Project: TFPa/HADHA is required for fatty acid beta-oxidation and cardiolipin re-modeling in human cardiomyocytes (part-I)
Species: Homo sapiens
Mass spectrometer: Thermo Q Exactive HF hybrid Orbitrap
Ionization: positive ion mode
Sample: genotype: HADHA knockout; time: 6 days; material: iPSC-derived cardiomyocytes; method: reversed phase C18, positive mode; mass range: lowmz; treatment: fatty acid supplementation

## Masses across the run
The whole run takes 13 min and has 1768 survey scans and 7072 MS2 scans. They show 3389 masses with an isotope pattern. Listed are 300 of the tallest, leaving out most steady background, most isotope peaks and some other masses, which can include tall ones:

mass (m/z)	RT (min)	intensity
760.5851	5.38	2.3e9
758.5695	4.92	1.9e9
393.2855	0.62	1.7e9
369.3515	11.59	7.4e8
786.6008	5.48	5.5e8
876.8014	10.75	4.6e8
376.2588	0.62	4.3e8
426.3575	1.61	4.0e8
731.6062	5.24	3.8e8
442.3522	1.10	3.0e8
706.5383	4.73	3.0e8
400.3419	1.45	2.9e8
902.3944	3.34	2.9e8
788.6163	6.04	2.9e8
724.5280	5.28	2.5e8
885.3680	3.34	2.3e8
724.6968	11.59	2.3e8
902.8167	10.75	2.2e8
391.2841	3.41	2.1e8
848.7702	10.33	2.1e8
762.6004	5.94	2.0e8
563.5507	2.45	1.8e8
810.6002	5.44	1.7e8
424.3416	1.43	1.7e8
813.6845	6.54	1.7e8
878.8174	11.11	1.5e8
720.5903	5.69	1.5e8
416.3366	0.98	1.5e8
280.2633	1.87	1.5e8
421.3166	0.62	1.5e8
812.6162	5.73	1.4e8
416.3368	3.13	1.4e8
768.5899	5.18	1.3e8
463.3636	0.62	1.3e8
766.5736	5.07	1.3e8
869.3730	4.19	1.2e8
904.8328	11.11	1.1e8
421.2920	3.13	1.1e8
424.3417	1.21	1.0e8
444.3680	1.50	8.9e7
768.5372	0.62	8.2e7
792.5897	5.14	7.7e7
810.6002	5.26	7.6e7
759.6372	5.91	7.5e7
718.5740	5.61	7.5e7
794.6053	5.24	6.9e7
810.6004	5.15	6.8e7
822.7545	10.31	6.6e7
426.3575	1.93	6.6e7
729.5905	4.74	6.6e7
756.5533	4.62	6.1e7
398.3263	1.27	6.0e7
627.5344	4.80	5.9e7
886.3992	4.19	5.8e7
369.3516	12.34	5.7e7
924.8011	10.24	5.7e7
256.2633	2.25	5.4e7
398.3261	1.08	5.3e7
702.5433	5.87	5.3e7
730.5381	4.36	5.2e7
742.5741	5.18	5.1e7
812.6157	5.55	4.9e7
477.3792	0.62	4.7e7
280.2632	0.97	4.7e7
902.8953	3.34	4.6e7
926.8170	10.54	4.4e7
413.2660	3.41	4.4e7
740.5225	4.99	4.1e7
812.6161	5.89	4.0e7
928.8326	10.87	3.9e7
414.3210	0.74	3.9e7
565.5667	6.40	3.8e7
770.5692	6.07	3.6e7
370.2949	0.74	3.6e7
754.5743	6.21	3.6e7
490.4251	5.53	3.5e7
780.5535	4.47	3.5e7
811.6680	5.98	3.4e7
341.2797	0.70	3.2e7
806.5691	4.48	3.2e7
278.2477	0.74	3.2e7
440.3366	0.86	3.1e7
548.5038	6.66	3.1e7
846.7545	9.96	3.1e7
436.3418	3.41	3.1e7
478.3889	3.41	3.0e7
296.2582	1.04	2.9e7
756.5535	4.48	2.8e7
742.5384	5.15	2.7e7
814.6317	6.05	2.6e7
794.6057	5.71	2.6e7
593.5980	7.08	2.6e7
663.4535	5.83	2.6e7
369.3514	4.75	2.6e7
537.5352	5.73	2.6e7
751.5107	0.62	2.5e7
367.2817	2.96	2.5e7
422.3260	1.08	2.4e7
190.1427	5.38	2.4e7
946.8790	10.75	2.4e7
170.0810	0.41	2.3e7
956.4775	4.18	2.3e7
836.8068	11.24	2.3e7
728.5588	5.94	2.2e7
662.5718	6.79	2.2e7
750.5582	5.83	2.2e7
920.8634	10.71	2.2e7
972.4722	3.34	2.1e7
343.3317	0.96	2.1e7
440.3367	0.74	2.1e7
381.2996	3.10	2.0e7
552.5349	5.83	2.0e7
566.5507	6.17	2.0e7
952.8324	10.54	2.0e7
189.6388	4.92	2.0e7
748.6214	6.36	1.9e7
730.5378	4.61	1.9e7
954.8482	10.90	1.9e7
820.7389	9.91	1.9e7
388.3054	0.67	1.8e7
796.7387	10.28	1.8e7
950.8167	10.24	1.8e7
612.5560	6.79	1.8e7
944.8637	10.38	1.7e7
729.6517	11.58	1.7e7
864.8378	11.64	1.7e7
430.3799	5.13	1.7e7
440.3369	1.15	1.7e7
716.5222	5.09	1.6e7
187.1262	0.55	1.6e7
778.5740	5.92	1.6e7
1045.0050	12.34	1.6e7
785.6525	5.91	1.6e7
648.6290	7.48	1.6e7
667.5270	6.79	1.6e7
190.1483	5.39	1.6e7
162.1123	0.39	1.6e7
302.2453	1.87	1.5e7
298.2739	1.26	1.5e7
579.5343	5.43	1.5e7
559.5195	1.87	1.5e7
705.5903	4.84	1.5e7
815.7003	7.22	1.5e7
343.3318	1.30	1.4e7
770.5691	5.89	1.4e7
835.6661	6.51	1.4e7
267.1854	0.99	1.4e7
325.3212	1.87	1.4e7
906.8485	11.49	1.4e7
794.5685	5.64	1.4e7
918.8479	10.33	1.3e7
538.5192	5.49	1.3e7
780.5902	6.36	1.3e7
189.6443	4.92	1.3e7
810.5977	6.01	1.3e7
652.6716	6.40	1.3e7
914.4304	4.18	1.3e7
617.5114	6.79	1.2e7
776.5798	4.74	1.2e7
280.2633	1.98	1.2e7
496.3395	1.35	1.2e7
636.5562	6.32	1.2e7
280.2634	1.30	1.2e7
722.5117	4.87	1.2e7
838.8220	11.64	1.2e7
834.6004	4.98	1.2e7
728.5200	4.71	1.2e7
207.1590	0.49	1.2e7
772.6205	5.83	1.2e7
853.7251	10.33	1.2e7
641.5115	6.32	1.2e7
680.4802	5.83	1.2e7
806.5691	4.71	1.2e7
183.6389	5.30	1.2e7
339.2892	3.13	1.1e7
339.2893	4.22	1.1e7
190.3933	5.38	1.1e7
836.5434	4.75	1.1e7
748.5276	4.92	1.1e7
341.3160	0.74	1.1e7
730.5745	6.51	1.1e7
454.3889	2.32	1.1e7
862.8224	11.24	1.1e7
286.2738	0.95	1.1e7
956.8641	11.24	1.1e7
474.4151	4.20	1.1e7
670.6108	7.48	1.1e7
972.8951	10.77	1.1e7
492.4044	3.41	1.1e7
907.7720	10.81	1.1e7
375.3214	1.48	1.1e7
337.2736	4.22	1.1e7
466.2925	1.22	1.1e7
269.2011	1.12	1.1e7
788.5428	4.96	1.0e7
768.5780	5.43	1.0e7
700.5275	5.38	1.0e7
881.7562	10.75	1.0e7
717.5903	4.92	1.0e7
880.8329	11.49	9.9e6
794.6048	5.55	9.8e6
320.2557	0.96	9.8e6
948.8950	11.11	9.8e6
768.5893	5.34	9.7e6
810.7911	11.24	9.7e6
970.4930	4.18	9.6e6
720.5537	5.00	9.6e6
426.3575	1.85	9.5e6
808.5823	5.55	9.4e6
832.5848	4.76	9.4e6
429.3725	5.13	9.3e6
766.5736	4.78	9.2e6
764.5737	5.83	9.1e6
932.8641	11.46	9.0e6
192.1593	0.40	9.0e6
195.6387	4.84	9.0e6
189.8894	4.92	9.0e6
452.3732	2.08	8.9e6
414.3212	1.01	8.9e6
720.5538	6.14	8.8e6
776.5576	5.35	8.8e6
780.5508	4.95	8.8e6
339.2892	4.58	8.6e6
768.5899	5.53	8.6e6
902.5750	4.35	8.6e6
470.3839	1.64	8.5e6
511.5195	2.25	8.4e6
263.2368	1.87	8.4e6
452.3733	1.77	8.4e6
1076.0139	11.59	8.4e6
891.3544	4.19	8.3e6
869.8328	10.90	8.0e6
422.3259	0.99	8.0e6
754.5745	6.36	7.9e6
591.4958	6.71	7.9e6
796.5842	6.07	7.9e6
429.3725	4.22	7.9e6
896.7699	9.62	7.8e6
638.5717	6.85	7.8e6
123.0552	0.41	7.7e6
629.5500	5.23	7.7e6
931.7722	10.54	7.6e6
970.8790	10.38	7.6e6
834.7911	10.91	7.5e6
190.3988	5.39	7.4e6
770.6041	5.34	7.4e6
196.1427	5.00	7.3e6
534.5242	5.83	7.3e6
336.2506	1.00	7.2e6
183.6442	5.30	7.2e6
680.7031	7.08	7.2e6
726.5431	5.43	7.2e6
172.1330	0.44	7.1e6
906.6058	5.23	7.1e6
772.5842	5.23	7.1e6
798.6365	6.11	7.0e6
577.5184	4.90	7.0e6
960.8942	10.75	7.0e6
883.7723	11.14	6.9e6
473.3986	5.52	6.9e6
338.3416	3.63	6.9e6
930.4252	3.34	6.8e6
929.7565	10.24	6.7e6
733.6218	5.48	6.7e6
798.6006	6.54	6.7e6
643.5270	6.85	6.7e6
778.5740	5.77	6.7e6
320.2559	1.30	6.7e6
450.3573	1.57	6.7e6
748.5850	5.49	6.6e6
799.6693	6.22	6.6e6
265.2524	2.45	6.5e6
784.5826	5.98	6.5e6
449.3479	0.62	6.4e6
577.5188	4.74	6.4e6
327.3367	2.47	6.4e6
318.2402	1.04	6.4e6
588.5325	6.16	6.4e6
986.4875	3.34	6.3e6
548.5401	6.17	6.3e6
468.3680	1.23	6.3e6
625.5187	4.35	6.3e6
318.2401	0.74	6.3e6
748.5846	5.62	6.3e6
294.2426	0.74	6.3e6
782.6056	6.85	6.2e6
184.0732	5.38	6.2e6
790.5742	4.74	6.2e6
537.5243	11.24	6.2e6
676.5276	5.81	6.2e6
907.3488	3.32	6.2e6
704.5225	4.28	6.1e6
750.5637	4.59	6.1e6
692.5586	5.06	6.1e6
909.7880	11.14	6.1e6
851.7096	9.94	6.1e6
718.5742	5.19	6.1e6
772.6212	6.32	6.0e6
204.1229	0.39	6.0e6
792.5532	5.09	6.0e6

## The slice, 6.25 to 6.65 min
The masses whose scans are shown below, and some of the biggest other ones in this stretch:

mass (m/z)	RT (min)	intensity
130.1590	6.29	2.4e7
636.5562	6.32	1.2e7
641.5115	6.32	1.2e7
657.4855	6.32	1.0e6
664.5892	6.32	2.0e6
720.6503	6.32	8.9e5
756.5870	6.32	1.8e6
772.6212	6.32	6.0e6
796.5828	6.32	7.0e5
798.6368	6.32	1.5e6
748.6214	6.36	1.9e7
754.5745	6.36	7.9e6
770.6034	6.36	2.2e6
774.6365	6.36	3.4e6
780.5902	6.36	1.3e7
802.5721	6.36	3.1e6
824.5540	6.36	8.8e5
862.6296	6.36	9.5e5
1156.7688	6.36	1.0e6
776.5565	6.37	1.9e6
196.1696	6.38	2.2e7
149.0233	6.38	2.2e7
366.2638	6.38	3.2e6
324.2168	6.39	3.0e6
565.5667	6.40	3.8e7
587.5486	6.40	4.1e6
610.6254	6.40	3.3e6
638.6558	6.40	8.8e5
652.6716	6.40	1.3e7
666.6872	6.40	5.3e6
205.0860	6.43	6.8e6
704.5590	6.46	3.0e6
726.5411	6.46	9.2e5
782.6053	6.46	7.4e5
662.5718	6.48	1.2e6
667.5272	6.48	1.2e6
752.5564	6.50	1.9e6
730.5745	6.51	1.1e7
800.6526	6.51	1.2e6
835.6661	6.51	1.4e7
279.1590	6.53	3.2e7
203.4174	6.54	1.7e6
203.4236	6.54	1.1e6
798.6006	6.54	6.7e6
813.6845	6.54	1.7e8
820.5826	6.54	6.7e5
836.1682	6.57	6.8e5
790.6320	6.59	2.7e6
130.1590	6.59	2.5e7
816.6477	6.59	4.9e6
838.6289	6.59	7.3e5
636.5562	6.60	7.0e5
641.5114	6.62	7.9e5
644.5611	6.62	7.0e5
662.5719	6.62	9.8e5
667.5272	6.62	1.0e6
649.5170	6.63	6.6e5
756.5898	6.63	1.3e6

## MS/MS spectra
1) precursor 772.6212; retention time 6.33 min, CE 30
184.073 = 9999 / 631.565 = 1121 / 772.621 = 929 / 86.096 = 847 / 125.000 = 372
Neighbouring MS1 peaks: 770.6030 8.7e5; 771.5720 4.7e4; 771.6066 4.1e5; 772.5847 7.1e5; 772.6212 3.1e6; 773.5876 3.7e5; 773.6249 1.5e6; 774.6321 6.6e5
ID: ether phosphatidylcholine; PC O-36:2; C44H86NO7P; [M+H]+. Sum composition; the individual chains are not resolved.
Peak assignments: 86.096 C5H12N+ | 184.073 C5H15NO4P+ | 631.565 C41H75O4+ | 772.621 C44H87NO7P+ (precursor)

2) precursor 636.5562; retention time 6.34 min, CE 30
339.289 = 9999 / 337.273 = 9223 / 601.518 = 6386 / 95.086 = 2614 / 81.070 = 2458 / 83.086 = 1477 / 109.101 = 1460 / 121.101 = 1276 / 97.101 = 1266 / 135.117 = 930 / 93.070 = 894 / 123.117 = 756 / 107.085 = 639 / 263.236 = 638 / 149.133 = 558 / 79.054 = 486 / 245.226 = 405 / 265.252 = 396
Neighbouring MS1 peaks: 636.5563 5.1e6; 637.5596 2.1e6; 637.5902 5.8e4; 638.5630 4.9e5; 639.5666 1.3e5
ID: Level 3: DG 18:1_18:2 | C39H70O5 | [M+NH4]+.
Peak assignments: 79.054 C6H7+ | 81.070 C6H9+ | 83.086 C6H11+ | 93.070 C7H9+ | 95.086 C7H11+ | 97.101 C7H13+ | 107.085 C8H11+ | 109.101 C8H13+ | 121.101 C9H13+ | 123.117 C9H15+ | 135.117 C10H15+ | 149.133 C11H17+ | 245.226 C18H29+ | 263.236 C18H31O+ | 337.273 C21H37O3+ | 339.289 C21H39O3+ | 601.518 C39H69O4+ (loss of H2O + NH3)

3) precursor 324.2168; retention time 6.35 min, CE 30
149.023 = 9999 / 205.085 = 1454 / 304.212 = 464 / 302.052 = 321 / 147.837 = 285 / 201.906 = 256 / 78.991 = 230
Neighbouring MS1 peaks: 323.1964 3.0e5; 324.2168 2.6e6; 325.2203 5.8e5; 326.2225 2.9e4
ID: The ion is C18H30NO4+. (p = 0.96).
Peak assignments: 149.023 C8H5O3+

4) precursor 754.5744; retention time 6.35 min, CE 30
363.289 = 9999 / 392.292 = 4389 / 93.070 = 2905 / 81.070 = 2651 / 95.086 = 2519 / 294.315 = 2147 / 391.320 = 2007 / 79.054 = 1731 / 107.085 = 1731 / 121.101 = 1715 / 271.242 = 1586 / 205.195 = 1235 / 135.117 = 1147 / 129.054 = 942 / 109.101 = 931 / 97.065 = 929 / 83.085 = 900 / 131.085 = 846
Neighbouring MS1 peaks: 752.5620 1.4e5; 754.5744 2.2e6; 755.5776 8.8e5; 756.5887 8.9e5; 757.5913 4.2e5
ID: C43H81NO7P+; most likely C43H80NO7P as [M+H]+. No structure assigned. (p = 0.97). Likely class: Glycerophospholipids.
Peak assignments: 79.054 C6H7+ | 81.070 C6H9+ | 83.085 C6H11+ | 93.070 C7H9+ | 95.086 C7H11+ | 97.065 C6H9O+ | 107.085 C8H11+ | 109.101 C8H13+ | 121.101 C9H13+ | 129.054 C6H9O3+ | 131.085 C10H11+ | 135.117 C10H15+ | 205.195 C15H25+ | 271.242 C20H31+ | 294.315 C20H40N+ | 363.289 C23H39O3+ | 391.320 C25H43O3+ | 392.292 C20H43NO4P+

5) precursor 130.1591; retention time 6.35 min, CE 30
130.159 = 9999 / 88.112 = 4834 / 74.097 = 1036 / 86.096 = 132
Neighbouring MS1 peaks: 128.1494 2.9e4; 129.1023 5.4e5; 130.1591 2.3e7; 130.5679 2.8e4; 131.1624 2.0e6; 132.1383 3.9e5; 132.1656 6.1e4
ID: The ion is C8H20N+. (p = 1.00). Likely class: Organonitrogen compounds.
Peak assignments: 74.097 C4H12N+ (loss of C4H8) | 88.112 C5H14N+ (loss of C3H6) | 130.159 C8H20N+ (precursor)

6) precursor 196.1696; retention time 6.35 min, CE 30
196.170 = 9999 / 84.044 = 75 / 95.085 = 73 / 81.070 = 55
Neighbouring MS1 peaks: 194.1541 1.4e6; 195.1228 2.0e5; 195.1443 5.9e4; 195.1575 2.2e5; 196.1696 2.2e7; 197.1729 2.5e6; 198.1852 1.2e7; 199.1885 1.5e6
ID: The ion is C12H22NO+. (p = 1.00).
Peak assignments: 81.070 C6H9+ | 84.044 C4H6NO+ | 95.085 C7H11+ | 196.170 C12H22NO+ (precursor)

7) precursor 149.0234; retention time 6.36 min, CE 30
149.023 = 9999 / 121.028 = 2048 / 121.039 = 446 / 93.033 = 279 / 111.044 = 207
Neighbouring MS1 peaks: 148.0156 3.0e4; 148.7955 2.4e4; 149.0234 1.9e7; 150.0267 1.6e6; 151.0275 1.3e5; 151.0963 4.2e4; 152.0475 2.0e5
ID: The ion is C8H5O3+. (p = 1.00).
Peak assignments: 93.033 C6H5O+ (loss of C2O2) | 121.028 C7H5O2+ (loss of CO) | 149.023 C8H5O3+ (precursor)

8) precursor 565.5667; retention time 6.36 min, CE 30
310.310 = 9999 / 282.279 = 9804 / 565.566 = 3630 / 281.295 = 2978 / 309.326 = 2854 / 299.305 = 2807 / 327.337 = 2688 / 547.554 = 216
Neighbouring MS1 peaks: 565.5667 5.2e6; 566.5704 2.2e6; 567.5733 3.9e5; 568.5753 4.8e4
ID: The ion is C36H73N2O2+. (p = 1.00).
Peak assignments: 281.295 C18H37N2+ | 282.279 C18H36NO+ | 299.305 C18H39N2O+ | 309.326 C20H41N2+ | 310.310 C20H40NO+ | 327.337 C20H43N2O+ | 565.566 C36H73N2O2+ (precursor)

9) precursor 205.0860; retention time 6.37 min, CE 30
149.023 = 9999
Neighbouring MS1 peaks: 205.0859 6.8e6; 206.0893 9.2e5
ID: The ion is C12H13O3+. (p = 0.99).
Peak assignments: 149.023 C8H5O3+ (loss of C4H8)

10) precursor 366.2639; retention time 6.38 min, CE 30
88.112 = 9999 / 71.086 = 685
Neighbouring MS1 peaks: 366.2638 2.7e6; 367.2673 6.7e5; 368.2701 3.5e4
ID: The ion is C21H36NO4+. (p = 0.91).
Peak assignments: 71.086 C5H11+ | 88.112 C5H14N+

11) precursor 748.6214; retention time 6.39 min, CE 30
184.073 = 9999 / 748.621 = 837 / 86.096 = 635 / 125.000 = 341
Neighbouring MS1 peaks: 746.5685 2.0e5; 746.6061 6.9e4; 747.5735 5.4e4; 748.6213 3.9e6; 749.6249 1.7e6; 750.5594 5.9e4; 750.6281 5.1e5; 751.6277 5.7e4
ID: [M+H]+ of PC O-34:0, C42H86NO7P. (p = 0.98).
Peak assignments: 86.096 C5H12N+ | 184.073 C5H15NO4P+ | 748.621 C42H87NO7P+ (precursor)

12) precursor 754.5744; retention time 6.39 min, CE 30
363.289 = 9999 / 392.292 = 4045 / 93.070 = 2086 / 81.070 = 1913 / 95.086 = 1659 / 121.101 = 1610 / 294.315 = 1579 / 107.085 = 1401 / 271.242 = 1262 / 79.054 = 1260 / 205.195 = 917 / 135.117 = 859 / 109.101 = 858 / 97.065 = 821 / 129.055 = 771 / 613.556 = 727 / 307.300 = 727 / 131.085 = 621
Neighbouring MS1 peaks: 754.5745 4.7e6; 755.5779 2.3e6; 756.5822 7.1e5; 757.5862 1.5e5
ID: C43H81NO7P+; most likely C43H80NO7P as [M+H]+. No structure assigned. (p = 0.98).
Peak assignments: 79.054 C6H7+ | 81.070 C6H9+ | 93.070 C7H9+ | 95.086 C7H11+ | 97.065 C6H9O+ | 107.085 C8H11+ | 109.101 C8H13+ | 121.101 C9H13+ | 129.055 C6H9O3+ | 131.085 C10H11+ | 135.117 C10H15+ | 205.195 C15H25+ | 271.242 C20H31+ | 294.315 C20H40N+ | 307.300 C21H39O+ | 363.289 C23H39O3+ | 392.292 C20H43NO4P+ | 613.556 C41H73O3+

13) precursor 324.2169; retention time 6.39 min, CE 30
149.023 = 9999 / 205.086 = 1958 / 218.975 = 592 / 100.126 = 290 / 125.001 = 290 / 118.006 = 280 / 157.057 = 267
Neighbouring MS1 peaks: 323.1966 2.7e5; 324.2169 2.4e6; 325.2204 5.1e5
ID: The ion is C18H30NO4+. (p = 0.96). Likely class: Benzene and substituted derivatives.
Peak assignments: 149.023 C8H5O3+

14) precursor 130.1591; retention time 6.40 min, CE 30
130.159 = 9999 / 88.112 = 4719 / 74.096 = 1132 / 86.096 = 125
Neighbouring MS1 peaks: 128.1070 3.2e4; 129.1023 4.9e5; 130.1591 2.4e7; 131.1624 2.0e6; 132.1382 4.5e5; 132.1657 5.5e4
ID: The ion is C8H20N+. (p = 1.00). Likely class: Organonitrogen compounds.
Peak assignments: 74.096 C4H12N+ (loss of C4H8) | 88.112 C5H14N+ (loss of C3H6) | 130.159 C8H20N+ (precursor)

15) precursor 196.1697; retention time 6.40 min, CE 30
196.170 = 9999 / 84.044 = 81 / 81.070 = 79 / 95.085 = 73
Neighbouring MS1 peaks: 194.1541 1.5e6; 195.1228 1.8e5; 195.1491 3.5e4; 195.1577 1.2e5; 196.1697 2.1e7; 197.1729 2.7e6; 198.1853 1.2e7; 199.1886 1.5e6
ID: The ion is C12H22NO+. (p = 1.00).
Peak assignments: 81.070 C6H9+ | 84.044 C4H6NO+ | 95.085 C7H11+ | 196.170 C12H22NO+ (precursor)

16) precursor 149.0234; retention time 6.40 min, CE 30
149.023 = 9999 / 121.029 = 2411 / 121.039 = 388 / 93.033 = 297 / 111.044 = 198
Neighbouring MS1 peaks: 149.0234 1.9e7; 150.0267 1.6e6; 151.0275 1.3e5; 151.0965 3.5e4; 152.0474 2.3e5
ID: The ion is C8H5O3+. (p = 1.00).
Peak assignments: 93.033 C6H5O+ (loss of C2O2) | 121.029 C7H5O2+ (loss of CO) | 149.023 C8H5O3+ (precursor)

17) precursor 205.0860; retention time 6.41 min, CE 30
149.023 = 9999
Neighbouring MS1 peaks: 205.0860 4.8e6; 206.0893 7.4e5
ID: The ion is C12H13O3+. (p = 0.99).
Peak assignments: 149.023 C8H5O3+ (loss of C4H8)

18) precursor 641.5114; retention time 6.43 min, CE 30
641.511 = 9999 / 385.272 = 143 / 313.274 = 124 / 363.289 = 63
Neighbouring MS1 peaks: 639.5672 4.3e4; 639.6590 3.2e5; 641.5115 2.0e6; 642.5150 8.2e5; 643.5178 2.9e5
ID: Appears at about the same time as scan 2, and together they fit one molecule, C39H70O5, as [M+NH4]+ there and [M+Na]+ here. The ion is then C39H70NaO5+.
Peak assignments: 313.274 C19H37O3+ | 363.289 C23H39O3+ | 385.272 C23H38NaO3+ | 641.511 C39H70NaO5+ (precursor)

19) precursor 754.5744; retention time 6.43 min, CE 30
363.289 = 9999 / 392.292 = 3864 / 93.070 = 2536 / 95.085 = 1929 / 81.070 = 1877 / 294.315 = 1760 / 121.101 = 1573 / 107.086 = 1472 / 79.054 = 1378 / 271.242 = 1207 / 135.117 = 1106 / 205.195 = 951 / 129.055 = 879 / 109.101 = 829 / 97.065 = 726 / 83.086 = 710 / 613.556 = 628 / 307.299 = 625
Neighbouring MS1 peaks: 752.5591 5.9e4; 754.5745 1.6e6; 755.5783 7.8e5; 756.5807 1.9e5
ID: C43H81NO7P+; most likely C43H80NO7P as [M+H]+. No structure assigned. (p = 0.97). Likely class: Glycerophospholipids.
Peak assignments: 79.054 C6H7+ | 81.070 C6H9+ | 83.086 C6H11+ | 93.070 C7H9+ | 95.085 C7H11+ | 97.065 C6H9O+ | 107.086 C8H11+ | 109.101 C8H13+ | 121.101 C9H13+ | 129.055 C6H9O3+ | 135.117 C10H15+ | 205.195 C15H25+ | 271.242 C20H31+ | 294.315 C20H40N+ | 307.299 C21H39O+ | 363.289 C23H39O3+ | 392.292 C20H43NO4P+ | 613.556 C41H73O3+

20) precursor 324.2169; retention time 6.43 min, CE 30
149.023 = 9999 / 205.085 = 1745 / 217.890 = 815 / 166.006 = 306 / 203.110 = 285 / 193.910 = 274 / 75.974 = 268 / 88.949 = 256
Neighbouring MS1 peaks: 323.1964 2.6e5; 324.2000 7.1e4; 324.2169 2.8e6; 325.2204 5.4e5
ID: The ion is C18H30NO4+. (p = 0.97). Likely class: Benzene and substituted derivatives.
Peak assignments: 149.023 C8H5O3+

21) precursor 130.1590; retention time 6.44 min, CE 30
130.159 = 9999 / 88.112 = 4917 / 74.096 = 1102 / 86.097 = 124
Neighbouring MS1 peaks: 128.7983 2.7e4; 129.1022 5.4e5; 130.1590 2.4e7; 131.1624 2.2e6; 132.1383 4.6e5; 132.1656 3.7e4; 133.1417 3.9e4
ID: The ion is C8H20N+. (p = 1.00).
Peak assignments: 74.096 C4H12N+ (loss of C4H8) | 88.112 C5H14N+ (loss of C3H6) | 130.159 C8H20N+ (precursor)

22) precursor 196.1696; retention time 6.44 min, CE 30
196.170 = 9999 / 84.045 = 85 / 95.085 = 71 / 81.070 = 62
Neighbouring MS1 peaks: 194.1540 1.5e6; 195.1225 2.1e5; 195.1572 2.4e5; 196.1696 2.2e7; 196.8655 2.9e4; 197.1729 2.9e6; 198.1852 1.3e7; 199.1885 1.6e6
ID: The ion is C12H22NO+. (p = 1.00).
Peak assignments: 81.070 C6H9+ | 84.045 C4H6NO+ | 95.085 C7H11+ | 196.170 C12H22NO+ (precursor)

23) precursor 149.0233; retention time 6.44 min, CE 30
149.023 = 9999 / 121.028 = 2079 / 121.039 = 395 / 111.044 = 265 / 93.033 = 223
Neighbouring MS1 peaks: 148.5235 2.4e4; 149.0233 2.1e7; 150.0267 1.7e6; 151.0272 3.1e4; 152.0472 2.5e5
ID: The ion is C8H5O3+. (p = 1.00).
Peak assignments: 93.033 C6H5O+ (loss of C2O2) | 121.028 C7H5O2+ (loss of CO) | 149.023 C8H5O3+ (precursor)

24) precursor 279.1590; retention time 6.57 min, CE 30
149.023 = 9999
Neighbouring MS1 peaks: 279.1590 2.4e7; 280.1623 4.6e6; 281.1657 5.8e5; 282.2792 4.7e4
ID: C16H23O4+; most likely C16H22O4 as [M+H]+. No structure assigned. (p = 0.77). Likely class: Benzene and substituted derivatives.
Peak assignments: 149.023 C8H5O3+
Ranked candidates for C16H22O4 [M+H]+: 0.44 Dibutyl phthalate, CCCCOC(=O)c1ccccc1C(=O)OCCCC | 0.11 Diisobutyl phthalate, CC(C)COC(=O)c1ccccc1C(=O)OCC(C)C | 0.07 Octyl hydrogen phthalate, CCCCCCCCOC(=O)c1ccccc1C(=O)O | 0.38 not listed

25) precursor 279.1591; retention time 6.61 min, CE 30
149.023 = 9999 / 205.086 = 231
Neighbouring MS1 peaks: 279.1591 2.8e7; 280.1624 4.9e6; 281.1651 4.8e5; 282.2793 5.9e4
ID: [M+H]+ of C16H22O4; a weak lead is Dibutyl phthalate, CCCCOC(=O)c1ccccc1C(=O)OCCCC or something close to it. (p = 0.62). Likely class: Benzene and substituted derivatives.
Peak assignments: 149.023 C8H5O3+
Ranked candidates for C16H22O4 [M+H]+: 0.44 Dibutyl phthalate, CCCCOC(=O)c1ccccc1C(=O)OCCCC | 0.06 Diisobutyl phthalate, CC(C)COC(=O)c1ccccc1C(=O)OCC(C)C | 0.05 Octyl hydrogen phthalate, CCCCCCCCOC(=O)c1ccccc1C(=O)O | 0.45 not listed

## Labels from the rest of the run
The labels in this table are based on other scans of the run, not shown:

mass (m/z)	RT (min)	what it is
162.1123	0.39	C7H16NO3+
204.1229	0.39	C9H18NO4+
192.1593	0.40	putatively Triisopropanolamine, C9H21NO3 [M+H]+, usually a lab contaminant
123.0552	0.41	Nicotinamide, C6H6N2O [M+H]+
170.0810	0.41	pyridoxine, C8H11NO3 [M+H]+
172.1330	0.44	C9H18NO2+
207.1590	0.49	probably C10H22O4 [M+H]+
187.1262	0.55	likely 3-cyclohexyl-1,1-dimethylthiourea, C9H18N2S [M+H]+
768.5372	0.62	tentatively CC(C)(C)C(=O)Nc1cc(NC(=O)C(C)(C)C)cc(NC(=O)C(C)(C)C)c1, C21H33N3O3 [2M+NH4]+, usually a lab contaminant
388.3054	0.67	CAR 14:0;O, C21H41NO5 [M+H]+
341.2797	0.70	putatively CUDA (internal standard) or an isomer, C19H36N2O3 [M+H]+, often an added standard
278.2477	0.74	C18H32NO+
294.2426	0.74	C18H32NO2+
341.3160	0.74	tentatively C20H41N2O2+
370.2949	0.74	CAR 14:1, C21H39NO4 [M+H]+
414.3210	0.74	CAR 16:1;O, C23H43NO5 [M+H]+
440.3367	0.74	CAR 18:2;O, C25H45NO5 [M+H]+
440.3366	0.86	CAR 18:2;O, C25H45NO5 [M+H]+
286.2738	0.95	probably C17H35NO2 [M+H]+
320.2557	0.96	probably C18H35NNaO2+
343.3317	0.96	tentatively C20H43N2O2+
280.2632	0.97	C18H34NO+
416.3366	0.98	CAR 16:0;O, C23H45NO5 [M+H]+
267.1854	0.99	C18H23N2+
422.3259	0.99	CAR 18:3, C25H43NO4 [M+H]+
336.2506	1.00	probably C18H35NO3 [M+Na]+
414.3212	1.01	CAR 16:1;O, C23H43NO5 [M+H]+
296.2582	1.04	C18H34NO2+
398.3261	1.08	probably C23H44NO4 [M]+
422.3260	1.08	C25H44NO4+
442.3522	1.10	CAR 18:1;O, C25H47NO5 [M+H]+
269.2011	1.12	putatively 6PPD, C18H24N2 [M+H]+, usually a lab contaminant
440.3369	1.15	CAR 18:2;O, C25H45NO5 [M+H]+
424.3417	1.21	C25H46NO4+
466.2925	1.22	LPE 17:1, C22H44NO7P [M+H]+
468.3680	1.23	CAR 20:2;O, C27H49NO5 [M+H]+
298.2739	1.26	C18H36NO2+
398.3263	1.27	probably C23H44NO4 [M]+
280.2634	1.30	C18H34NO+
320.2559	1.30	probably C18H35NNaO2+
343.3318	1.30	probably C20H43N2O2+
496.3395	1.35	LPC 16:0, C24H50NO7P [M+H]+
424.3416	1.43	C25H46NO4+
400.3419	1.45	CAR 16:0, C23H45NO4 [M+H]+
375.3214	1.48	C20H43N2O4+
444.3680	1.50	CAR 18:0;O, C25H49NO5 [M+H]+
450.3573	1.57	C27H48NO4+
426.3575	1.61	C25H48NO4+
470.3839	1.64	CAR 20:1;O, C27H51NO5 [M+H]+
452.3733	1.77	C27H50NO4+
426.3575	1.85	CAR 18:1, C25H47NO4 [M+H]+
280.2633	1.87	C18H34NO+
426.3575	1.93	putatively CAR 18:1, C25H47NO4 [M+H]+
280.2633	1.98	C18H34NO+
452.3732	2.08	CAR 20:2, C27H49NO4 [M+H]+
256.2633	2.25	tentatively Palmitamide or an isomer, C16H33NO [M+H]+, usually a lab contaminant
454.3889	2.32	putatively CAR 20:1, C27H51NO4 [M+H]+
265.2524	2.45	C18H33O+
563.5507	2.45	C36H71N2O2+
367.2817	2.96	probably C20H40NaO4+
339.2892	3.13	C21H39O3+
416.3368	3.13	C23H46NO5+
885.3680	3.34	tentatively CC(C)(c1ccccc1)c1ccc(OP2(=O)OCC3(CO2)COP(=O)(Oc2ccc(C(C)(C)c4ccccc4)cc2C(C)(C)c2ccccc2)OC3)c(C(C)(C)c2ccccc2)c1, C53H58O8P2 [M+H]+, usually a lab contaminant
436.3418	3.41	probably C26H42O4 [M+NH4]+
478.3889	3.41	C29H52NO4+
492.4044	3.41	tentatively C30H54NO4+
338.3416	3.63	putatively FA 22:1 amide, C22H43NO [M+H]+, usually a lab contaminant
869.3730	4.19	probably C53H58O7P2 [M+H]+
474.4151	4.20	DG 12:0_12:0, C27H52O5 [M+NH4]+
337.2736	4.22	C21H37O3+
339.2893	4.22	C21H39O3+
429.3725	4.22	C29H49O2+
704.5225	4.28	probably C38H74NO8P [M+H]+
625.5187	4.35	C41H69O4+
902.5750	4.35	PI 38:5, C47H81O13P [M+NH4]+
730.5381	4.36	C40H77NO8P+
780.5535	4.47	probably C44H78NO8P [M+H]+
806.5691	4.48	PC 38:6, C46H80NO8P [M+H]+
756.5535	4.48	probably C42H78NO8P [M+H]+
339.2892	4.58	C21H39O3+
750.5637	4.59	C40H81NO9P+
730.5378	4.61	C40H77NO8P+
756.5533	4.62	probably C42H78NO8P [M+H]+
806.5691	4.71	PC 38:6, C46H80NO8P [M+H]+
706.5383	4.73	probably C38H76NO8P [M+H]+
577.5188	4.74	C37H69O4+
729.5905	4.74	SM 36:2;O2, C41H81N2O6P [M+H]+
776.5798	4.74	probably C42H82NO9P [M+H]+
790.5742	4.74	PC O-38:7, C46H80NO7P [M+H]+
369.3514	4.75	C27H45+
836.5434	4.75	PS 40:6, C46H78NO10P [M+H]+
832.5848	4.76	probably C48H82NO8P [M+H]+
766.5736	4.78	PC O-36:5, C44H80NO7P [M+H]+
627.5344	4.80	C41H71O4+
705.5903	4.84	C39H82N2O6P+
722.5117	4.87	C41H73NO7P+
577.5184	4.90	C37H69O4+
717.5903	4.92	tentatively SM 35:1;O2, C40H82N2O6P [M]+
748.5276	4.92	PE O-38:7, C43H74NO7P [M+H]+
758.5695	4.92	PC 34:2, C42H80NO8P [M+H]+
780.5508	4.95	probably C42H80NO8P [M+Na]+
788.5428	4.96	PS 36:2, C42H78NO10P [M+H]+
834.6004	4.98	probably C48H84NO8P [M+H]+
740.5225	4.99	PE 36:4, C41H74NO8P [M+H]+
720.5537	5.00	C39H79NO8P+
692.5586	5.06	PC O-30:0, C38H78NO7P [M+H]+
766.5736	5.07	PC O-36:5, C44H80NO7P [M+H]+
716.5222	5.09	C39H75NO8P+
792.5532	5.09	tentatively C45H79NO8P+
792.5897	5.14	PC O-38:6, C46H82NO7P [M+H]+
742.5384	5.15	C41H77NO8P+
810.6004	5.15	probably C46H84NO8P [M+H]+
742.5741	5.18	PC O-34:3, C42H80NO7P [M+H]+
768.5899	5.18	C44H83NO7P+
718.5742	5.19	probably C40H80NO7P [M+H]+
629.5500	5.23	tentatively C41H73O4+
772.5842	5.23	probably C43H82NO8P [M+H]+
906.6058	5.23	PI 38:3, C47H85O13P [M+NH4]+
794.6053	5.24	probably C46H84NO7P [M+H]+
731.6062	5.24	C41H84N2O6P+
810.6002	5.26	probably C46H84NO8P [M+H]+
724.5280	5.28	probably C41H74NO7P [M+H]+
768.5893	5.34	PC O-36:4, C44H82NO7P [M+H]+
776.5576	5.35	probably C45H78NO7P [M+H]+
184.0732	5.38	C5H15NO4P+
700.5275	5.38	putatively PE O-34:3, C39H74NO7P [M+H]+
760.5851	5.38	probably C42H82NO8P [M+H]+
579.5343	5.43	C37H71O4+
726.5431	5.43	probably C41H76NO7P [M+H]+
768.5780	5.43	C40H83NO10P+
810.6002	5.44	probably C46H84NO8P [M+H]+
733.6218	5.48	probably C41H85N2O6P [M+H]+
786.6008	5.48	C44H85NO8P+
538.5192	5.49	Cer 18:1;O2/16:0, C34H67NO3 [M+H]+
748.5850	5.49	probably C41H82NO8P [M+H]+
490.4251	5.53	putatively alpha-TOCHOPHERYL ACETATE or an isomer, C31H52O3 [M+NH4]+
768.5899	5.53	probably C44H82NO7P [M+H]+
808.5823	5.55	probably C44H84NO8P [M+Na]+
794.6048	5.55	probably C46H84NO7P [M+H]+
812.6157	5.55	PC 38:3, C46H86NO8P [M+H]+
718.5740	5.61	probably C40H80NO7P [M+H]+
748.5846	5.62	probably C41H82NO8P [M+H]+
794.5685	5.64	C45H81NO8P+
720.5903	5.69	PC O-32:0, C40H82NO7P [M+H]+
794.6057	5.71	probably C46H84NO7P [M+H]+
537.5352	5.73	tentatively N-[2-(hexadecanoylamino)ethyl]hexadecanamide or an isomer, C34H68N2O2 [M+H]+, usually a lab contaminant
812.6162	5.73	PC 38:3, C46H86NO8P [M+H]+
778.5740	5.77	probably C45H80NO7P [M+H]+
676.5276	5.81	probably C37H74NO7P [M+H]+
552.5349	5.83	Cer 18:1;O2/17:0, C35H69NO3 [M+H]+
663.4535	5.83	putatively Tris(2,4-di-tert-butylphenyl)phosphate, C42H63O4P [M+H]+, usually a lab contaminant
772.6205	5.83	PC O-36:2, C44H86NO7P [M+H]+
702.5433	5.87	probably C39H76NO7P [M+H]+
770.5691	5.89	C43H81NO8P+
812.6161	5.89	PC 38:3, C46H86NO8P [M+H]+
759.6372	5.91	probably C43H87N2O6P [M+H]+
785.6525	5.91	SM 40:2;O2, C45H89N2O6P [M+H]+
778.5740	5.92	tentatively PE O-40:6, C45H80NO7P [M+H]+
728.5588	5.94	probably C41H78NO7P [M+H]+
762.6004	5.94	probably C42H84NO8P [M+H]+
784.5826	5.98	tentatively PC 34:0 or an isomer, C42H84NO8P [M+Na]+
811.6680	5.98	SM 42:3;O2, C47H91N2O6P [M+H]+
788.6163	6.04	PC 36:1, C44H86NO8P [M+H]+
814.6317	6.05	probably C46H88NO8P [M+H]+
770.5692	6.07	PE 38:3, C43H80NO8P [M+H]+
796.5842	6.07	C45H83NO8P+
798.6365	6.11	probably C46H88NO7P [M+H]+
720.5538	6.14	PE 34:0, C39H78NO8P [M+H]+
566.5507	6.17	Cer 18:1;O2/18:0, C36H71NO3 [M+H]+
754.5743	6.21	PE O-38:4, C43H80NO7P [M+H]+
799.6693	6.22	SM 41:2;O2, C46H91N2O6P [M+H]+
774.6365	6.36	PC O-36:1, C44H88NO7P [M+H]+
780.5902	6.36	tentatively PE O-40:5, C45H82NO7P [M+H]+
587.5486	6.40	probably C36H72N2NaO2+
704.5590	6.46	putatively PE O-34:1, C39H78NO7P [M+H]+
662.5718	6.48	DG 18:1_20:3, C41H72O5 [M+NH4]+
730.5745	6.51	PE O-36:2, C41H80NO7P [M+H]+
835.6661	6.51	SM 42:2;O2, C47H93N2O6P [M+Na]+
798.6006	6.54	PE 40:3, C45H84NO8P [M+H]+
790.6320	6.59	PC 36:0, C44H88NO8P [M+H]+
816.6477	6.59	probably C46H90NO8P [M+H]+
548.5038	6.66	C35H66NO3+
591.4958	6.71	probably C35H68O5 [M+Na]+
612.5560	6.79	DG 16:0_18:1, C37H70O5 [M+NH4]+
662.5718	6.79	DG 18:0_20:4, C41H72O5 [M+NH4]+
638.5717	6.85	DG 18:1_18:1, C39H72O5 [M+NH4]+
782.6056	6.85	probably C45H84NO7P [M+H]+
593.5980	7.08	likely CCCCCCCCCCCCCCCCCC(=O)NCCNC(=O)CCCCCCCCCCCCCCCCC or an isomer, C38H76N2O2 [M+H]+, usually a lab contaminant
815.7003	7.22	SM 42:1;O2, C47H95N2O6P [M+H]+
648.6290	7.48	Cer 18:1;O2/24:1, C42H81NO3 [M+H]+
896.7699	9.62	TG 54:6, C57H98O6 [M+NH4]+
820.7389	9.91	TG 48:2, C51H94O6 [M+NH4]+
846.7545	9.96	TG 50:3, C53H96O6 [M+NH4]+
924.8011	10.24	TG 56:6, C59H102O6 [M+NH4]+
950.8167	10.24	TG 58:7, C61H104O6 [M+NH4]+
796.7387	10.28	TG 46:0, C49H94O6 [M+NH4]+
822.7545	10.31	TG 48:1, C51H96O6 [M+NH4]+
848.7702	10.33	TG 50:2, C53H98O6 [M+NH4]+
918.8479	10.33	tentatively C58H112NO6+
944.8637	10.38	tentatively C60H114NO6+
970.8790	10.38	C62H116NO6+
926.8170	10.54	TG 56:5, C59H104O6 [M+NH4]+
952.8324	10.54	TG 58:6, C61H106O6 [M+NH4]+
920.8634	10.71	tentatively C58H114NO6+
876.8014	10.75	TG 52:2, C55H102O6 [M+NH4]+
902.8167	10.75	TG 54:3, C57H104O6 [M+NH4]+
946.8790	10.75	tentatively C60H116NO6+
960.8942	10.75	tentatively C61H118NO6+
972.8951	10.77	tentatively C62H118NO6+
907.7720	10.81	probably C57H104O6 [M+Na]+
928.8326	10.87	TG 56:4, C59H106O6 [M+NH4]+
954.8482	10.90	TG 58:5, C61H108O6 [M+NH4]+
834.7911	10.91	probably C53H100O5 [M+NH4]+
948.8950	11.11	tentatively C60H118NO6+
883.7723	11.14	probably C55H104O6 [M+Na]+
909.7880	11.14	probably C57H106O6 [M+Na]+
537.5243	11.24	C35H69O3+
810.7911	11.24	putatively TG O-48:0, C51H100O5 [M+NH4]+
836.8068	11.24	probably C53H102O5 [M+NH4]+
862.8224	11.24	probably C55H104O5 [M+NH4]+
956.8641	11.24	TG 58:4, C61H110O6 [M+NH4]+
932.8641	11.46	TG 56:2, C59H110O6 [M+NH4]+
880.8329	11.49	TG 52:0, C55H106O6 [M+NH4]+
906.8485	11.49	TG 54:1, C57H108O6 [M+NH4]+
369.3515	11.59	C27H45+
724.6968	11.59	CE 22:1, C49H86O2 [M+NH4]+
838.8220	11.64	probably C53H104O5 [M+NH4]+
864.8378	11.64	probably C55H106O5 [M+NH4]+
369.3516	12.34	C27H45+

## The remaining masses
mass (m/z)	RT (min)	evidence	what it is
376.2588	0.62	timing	probably [M+H]+ of the molecule that gives 768.5372 (C21H33N3O3), usually a lab contaminant
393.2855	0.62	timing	probably [M+NH4]+ of the molecule that gives 768.5372 (C21H33N3O3), usually a lab contaminant
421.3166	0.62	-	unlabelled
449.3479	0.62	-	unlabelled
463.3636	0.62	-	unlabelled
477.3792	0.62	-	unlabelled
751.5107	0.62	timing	probably [2M+H]+ of the molecule that gives 768.5372 (C21H33N3O3), usually a lab contaminant
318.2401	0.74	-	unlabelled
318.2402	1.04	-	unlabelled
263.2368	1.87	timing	probably [M+H-NH3]+ of the molecule that gives 280.2633 (C18H33NO)
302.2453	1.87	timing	probably [M+Na]+ of the molecule that gives 280.2633 (C18H33NO)
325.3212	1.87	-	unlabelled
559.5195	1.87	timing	probably [2M+H]+ of the molecule that gives 280.2633 (C18H33NO)
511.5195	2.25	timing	probably [2M+H]+ of the molecule that gives 256.2633 (tentatively Palmitamide or an isomer), usually a lab contaminant
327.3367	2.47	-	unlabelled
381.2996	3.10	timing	probably [M+H-H2O]+ of the molecule that gives 416.3368 (C23H42O5)
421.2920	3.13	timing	probably [M+Na]+ of the molecule that gives 416.3368 (C23H42O5)
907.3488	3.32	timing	probably [M+Na]+ of the molecule that gives 885.3680 (C53H58O8P2), usually a lab contaminant
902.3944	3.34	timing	probably [M+NH4]+ of the molecule that gives 885.3680 (C53H58O8P2), usually a lab contaminant
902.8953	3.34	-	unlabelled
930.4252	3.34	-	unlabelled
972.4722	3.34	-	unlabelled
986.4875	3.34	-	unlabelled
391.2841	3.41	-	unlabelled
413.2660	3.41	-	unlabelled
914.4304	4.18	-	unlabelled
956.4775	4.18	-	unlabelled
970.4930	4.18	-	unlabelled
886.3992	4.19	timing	probably [M+NH4]+ of the molecule that gives 869.3730 (C53H58O7P2)
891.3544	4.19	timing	probably [M+Na]+ of the molecule that gives 869.3730 (C53H58O7P2)
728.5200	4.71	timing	probably [M+Na]+ of the molecule that gives 706.5383 (C38H76NO8P)
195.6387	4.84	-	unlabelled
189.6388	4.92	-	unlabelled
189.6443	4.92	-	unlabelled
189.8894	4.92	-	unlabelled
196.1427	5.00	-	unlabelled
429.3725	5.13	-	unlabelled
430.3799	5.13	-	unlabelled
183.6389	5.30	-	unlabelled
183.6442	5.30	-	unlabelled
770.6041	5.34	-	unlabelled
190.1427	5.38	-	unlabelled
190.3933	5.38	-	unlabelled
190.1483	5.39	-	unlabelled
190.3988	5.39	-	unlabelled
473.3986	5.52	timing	probably [M+H]+ of the molecule that gives 490.4251 (putatively alpha-TOCHOPHERYL ACETATE or an isomer)
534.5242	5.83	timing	probably [M+H-H2O]+ of the molecule that gives 552.5349 (Cer 18:1;O2/17:0)
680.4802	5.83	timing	probably [M+NH4]+ of the molecule that gives 663.4535 (putatively Tris(2,4-di-tert-butylphenyl)phosphate), usually a lab contaminant
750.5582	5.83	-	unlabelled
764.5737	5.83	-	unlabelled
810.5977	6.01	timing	probably [M+Na]+ of the molecule that gives 788.6163 (PC 36:1)
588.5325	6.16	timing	probably [M+Na]+ of the molecule that gives 566.5507 (Cer 18:1;O2/18:0)
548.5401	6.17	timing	probably [M+H-H2O]+ of the molecule that gives 566.5507 (Cer 18:1;O2/18:0)
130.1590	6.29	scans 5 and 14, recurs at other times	C8H20N+ (perhaps background, or a peak's tail)
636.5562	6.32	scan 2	DG 18:1_18:2, C39H70O5 [M+NH4]+
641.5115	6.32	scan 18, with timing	probably [M+Na]+ of the molecule that gives 636.5562 (DG 18:1_18:2)
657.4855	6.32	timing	probably [M+K]+ of the molecule that gives 636.5562 (DG 18:1_18:2)
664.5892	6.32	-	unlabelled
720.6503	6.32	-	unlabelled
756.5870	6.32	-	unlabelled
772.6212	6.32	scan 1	PC O-36:2, C44H86NO7P [M+H]+
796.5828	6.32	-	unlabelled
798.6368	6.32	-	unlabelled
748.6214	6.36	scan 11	PC O-34:0, C42H86NO7P [M+H]+
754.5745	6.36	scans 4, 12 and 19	probably C43H80NO7P [M+H]+
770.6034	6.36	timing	probably [M+Na]+ of the molecule that gives 748.6214 (PC O-34:0)
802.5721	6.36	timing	probably [M+Na]+ of the molecule that gives 780.5902 (tentatively PE O-40:5)
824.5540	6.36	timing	probably [M+2Na-H]+ of the molecule that gives 780.5902 (tentatively PE O-40:5)
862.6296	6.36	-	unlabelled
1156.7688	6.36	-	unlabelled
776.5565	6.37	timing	probably [M+Na]+ of the molecule that gives 754.5745 (C43H80NO7P)
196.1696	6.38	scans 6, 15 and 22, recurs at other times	C12H22NO+ (perhaps background, or a peak's tail)
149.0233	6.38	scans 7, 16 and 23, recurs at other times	C8H5O3+ (perhaps background, or a peak's tail)
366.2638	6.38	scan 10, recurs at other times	C21H36NO4+ (perhaps background, or a peak's tail)
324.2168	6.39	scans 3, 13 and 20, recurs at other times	C18H30NO4+ (perhaps background, or a peak's tail)
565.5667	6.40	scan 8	C36H73N2O2+
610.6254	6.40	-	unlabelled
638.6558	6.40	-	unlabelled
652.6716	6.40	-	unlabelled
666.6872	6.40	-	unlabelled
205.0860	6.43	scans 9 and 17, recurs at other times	C12H13O3+ (perhaps background, or a peak's tail)
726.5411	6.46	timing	probably [M+Na]+ of the molecule that gives 704.5590 (putatively PE O-34:1)
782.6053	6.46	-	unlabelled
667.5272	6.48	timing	probably [M+Na]+ of the molecule that gives 662.5718 (DG 18:1_20:3)
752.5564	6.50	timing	probably [M+Na]+ of the molecule that gives 730.5745 (PE O-36:2)
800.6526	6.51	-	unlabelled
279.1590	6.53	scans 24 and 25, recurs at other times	tentatively Dibutyl phthalate or an isomer, C16H22O4 [M+H]+, usually a lab contaminant (perhaps background, or a peak's tail)
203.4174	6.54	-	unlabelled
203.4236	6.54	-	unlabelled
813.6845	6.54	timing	probably [M+H]+ of the molecule that gives 835.6661 (SM 42:2;O2)
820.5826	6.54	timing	probably [M+Na]+ of the molecule that gives 798.6006 (PE 40:3)
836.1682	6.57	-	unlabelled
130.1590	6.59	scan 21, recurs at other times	C8H20N+ (perhaps background, or a peak's tail)
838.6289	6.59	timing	probably [M+Na]+ of the molecule that gives 816.6477 (C46H90NO8P)
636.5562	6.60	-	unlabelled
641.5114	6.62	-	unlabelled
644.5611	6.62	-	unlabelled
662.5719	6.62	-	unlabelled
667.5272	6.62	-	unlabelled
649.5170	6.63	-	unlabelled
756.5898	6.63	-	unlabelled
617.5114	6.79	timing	probably [M+Na]+ of the molecule that gives 612.5560 (DG 16:0_18:1)
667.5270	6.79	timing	probably [M+Na]+ of the molecule that gives 662.5718 (DG 18:0_20:4)
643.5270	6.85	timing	probably [M+Na]+ of the molecule that gives 638.5717 (DG 18:1_18:1)
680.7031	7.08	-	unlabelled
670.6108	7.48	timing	probably [M+Na]+ of the molecule that gives 648.6290 (Cer 18:1;O2/24:1)
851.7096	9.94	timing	probably [M+Na]+ of the molecule that gives 846.7545 (TG 50:3)
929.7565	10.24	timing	probably [M+Na]+ of the molecule that gives 924.8011 (TG 56:6)
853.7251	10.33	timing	probably [M+Na]+ of the molecule that gives 848.7702 (TG 50:2)
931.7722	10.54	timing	probably [M+Na]+ of the molecule that gives 926.8170 (TG 56:5)
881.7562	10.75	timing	probably [M+Na]+ of the molecule that gives 876.8014 (TG 52:2)
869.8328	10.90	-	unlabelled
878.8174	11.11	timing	probably [M+NH4]+ of the molecule that gives 883.7723 (C55H104O6)
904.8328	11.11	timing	probably [M+NH4]+ of the molecule that gives 909.7880 (C57H106O6)
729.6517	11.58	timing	probably [M+Na]+ of the molecule that gives 724.6968 (CE 22:1)
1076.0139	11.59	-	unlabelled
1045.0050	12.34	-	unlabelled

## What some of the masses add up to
- At 0.62 min, 4 masses probably come from one molecule, tentatively CC(C)(C)C(=O)Nc1cc(NC(=O)C(C)(C)C)cc(NC(=O)C(C)(C)C)c1 (C21H33N3O3), usually a lab contaminant: 768.5372 [2M+NH4]+, 376.2588 [M+H]+, 393.2855 [M+NH4]+ and 751.5107 [2M+H]+.
- At 1.87 min, 4 masses probably come from one molecule, C18H33NO: 280.2633 [M+H]+, 302.2453 [M+Na]+, 559.5195 [2M+H]+ and 263.2368 [M+H-NH3]+.
- At 2.25 min, 2 masses probably come from one molecule, tentatively Palmitamide or an isomer (C16H33NO), usually a lab contaminant: 256.2633 [M+H]+ and 511.5195 [2M+H]+.
- At 3.13 min, 3 masses probably come from one molecule, C23H42O5: 416.3368 [M+NH4]+, 421.2920 [M+Na]+ and 381.2996 [M+H-H2O]+.
- At 3.34 min, 3 masses probably come from one molecule, tentatively CC(C)(c1ccccc1)c1ccc(OP2(=O)OCC3(CO2)COP(=O)(Oc2ccc(C(C)(C)c4ccccc4)cc2C(C)(C)c2ccccc2)OC3)c(C(C)(C)c2ccccc2)c1 (C53H58O8P2), usually a lab contaminant: 885.3680 [M+H]+, 907.3488 [M+Na]+ and 902.3944 [M+NH4]+.
- At 4.19 min, 3 masses probably come from one molecule, C53H58O7P2: 869.3730 [M+H]+, 891.3544 [M+Na]+ and 886.3992 [M+NH4]+.
- At 4.73 min, 2 masses probably come from one molecule, C38H76NO8P: 706.5383 [M+H]+ and 728.5200 [M+Na]+.
- At 5.53 min, 2 masses probably come from one molecule, putatively alpha-TOCHOPHERYL ACETATE or an isomer (C31H52O3): 490.4251 [M+NH4]+ and 473.3986 [M+H]+.
- At 5.83 min, 2 masses probably come from one molecule, putatively Tris(2,4-di-tert-butylphenyl)phosphate (C42H63O4P), usually a lab contaminant: 663.4535 [M+H]+ and 680.4802 [M+NH4]+.
- At 5.83 min, 2 masses probably come from one molecule, Cer 18:1;O2/17:0 (C35H69NO3): 552.5349 [M+H]+ and 534.5242 [M+H-H2O]+.
- At 6.04 min, 2 masses probably come from one molecule, PC 36:1 (C44H86NO8P): 788.6163 [M+H]+ and 810.5977 [M+Na]+.
- At 6.17 min, 3 masses probably come from one molecule, Cer 18:1;O2/18:0 (C36H71NO3): 566.5507 [M+H]+, 588.5325 [M+Na]+ and 548.5401 [M+H-H2O]+.
- At 6.32 min, 3 masses probably come from one molecule, DG 18:1_18:2 (C39H70O5): 636.5562 [M+NH4]+, 641.5115 [M+Na]+ and 657.4855 [M+K]+.
- At 6.36 min, 2 masses probably come from one molecule, PC O-34:0 (C42H86NO7P): 748.6214 [M+H]+ and 770.6034 [M+Na]+.
- At 6.36 min, 3 masses probably come from one molecule, tentatively PE O-40:5 (C45H82NO7P): 780.5902 [M+H]+, 802.5721 [M+Na]+ and 824.5540 [M+2Na-H]+.
- At 6.36 min, 2 masses probably come from one molecule, C43H80NO7P: 754.5745 [M+H]+ and 776.5565 [M+Na]+.
- At 6.46 min, 2 masses probably come from one molecule, putatively PE O-34:1 (C39H78NO7P): 704.5590 [M+H]+ and 726.5411 [M+Na]+.
- At 6.48 min, 2 masses probably come from one molecule, DG 18:1_20:3 (C41H72O5): 662.5718 [M+NH4]+ and 667.5272 [M+Na]+.
- At 6.51 min, 2 masses probably come from one molecule, SM 42:2;O2 (C47H93N2O6P): 835.6661 [M+Na]+ and 813.6845 [M+H]+.
- At 6.51 min, 2 masses probably come from one molecule, PE O-36:2 (C41H80NO7P): 730.5745 [M+H]+ and 752.5564 [M+Na]+.
- At 6.54 min, 2 masses probably come from one molecule, PE 40:3 (C45H84NO8P): 798.6006 [M+H]+ and 820.5826 [M+Na]+.
- At 6.59 min, 2 masses probably come from one molecule, C46H90NO8P: 816.6477 [M+H]+ and 838.6289 [M+Na]+.
- At 6.79 min, 2 masses probably come from one molecule, DG 18:0_20:4 (C41H72O5): 662.5718 [M+NH4]+ and 667.5270 [M+Na]+.
- At 6.79 min, 2 masses probably come from one molecule, DG 16:0_18:1 (C37H70O5): 612.5560 [M+NH4]+ and 617.5114 [M+Na]+.
- At 6.85 min, 2 masses probably come from one molecule, DG 18:1_18:1 (C39H72O5): 638.5717 [M+NH4]+ and 643.5270 [M+Na]+.
- At 7.48 min, 2 masses probably come from one molecule, Cer 18:1;O2/24:1 (C42H81NO3): 648.6290 [M+H]+ and 670.6108 [M+Na]+.
- At 9.96 min, 2 masses probably come from one molecule, TG 50:3 (C53H96O6): 846.7545 [M+NH4]+ and 851.7096 [M+Na]+.
- At 10.24 min, 2 masses probably come from one molecule, TG 56:6 (C59H102O6): 924.8011 [M+NH4]+ and 929.7565 [M+Na]+.
- At 10.33 min, 2 masses probably come from one molecule, TG 50:2 (C53H98O6): 848.7702 [M+NH4]+ and 853.7251 [M+Na]+.
- At 10.54 min, 2 masses probably come from one molecule, TG 56:5 (C59H104O6): 926.8170 [M+NH4]+ and 931.7722 [M+Na]+.
- At 10.75 min, 2 masses probably come from one molecule, TG 52:2 (C55H102O6): 876.8014 [M+NH4]+ and 881.7562 [M+Na]+.
- At 11.14 min, 2 masses probably come from one molecule, C55H104O6: 883.7723 [M+Na]+ and 878.8174 [M+NH4]+.
- At 11.14 min, 2 masses probably come from one molecule, C57H106O6: 909.7880 [M+Na]+ and 904.8328 [M+NH4]+.
- At 11.59 min, 2 masses probably come from one molecule, CE 22:1 (C49H86O2): 724.6968 [M+NH4]+ and 729.6517 [M+Na]+.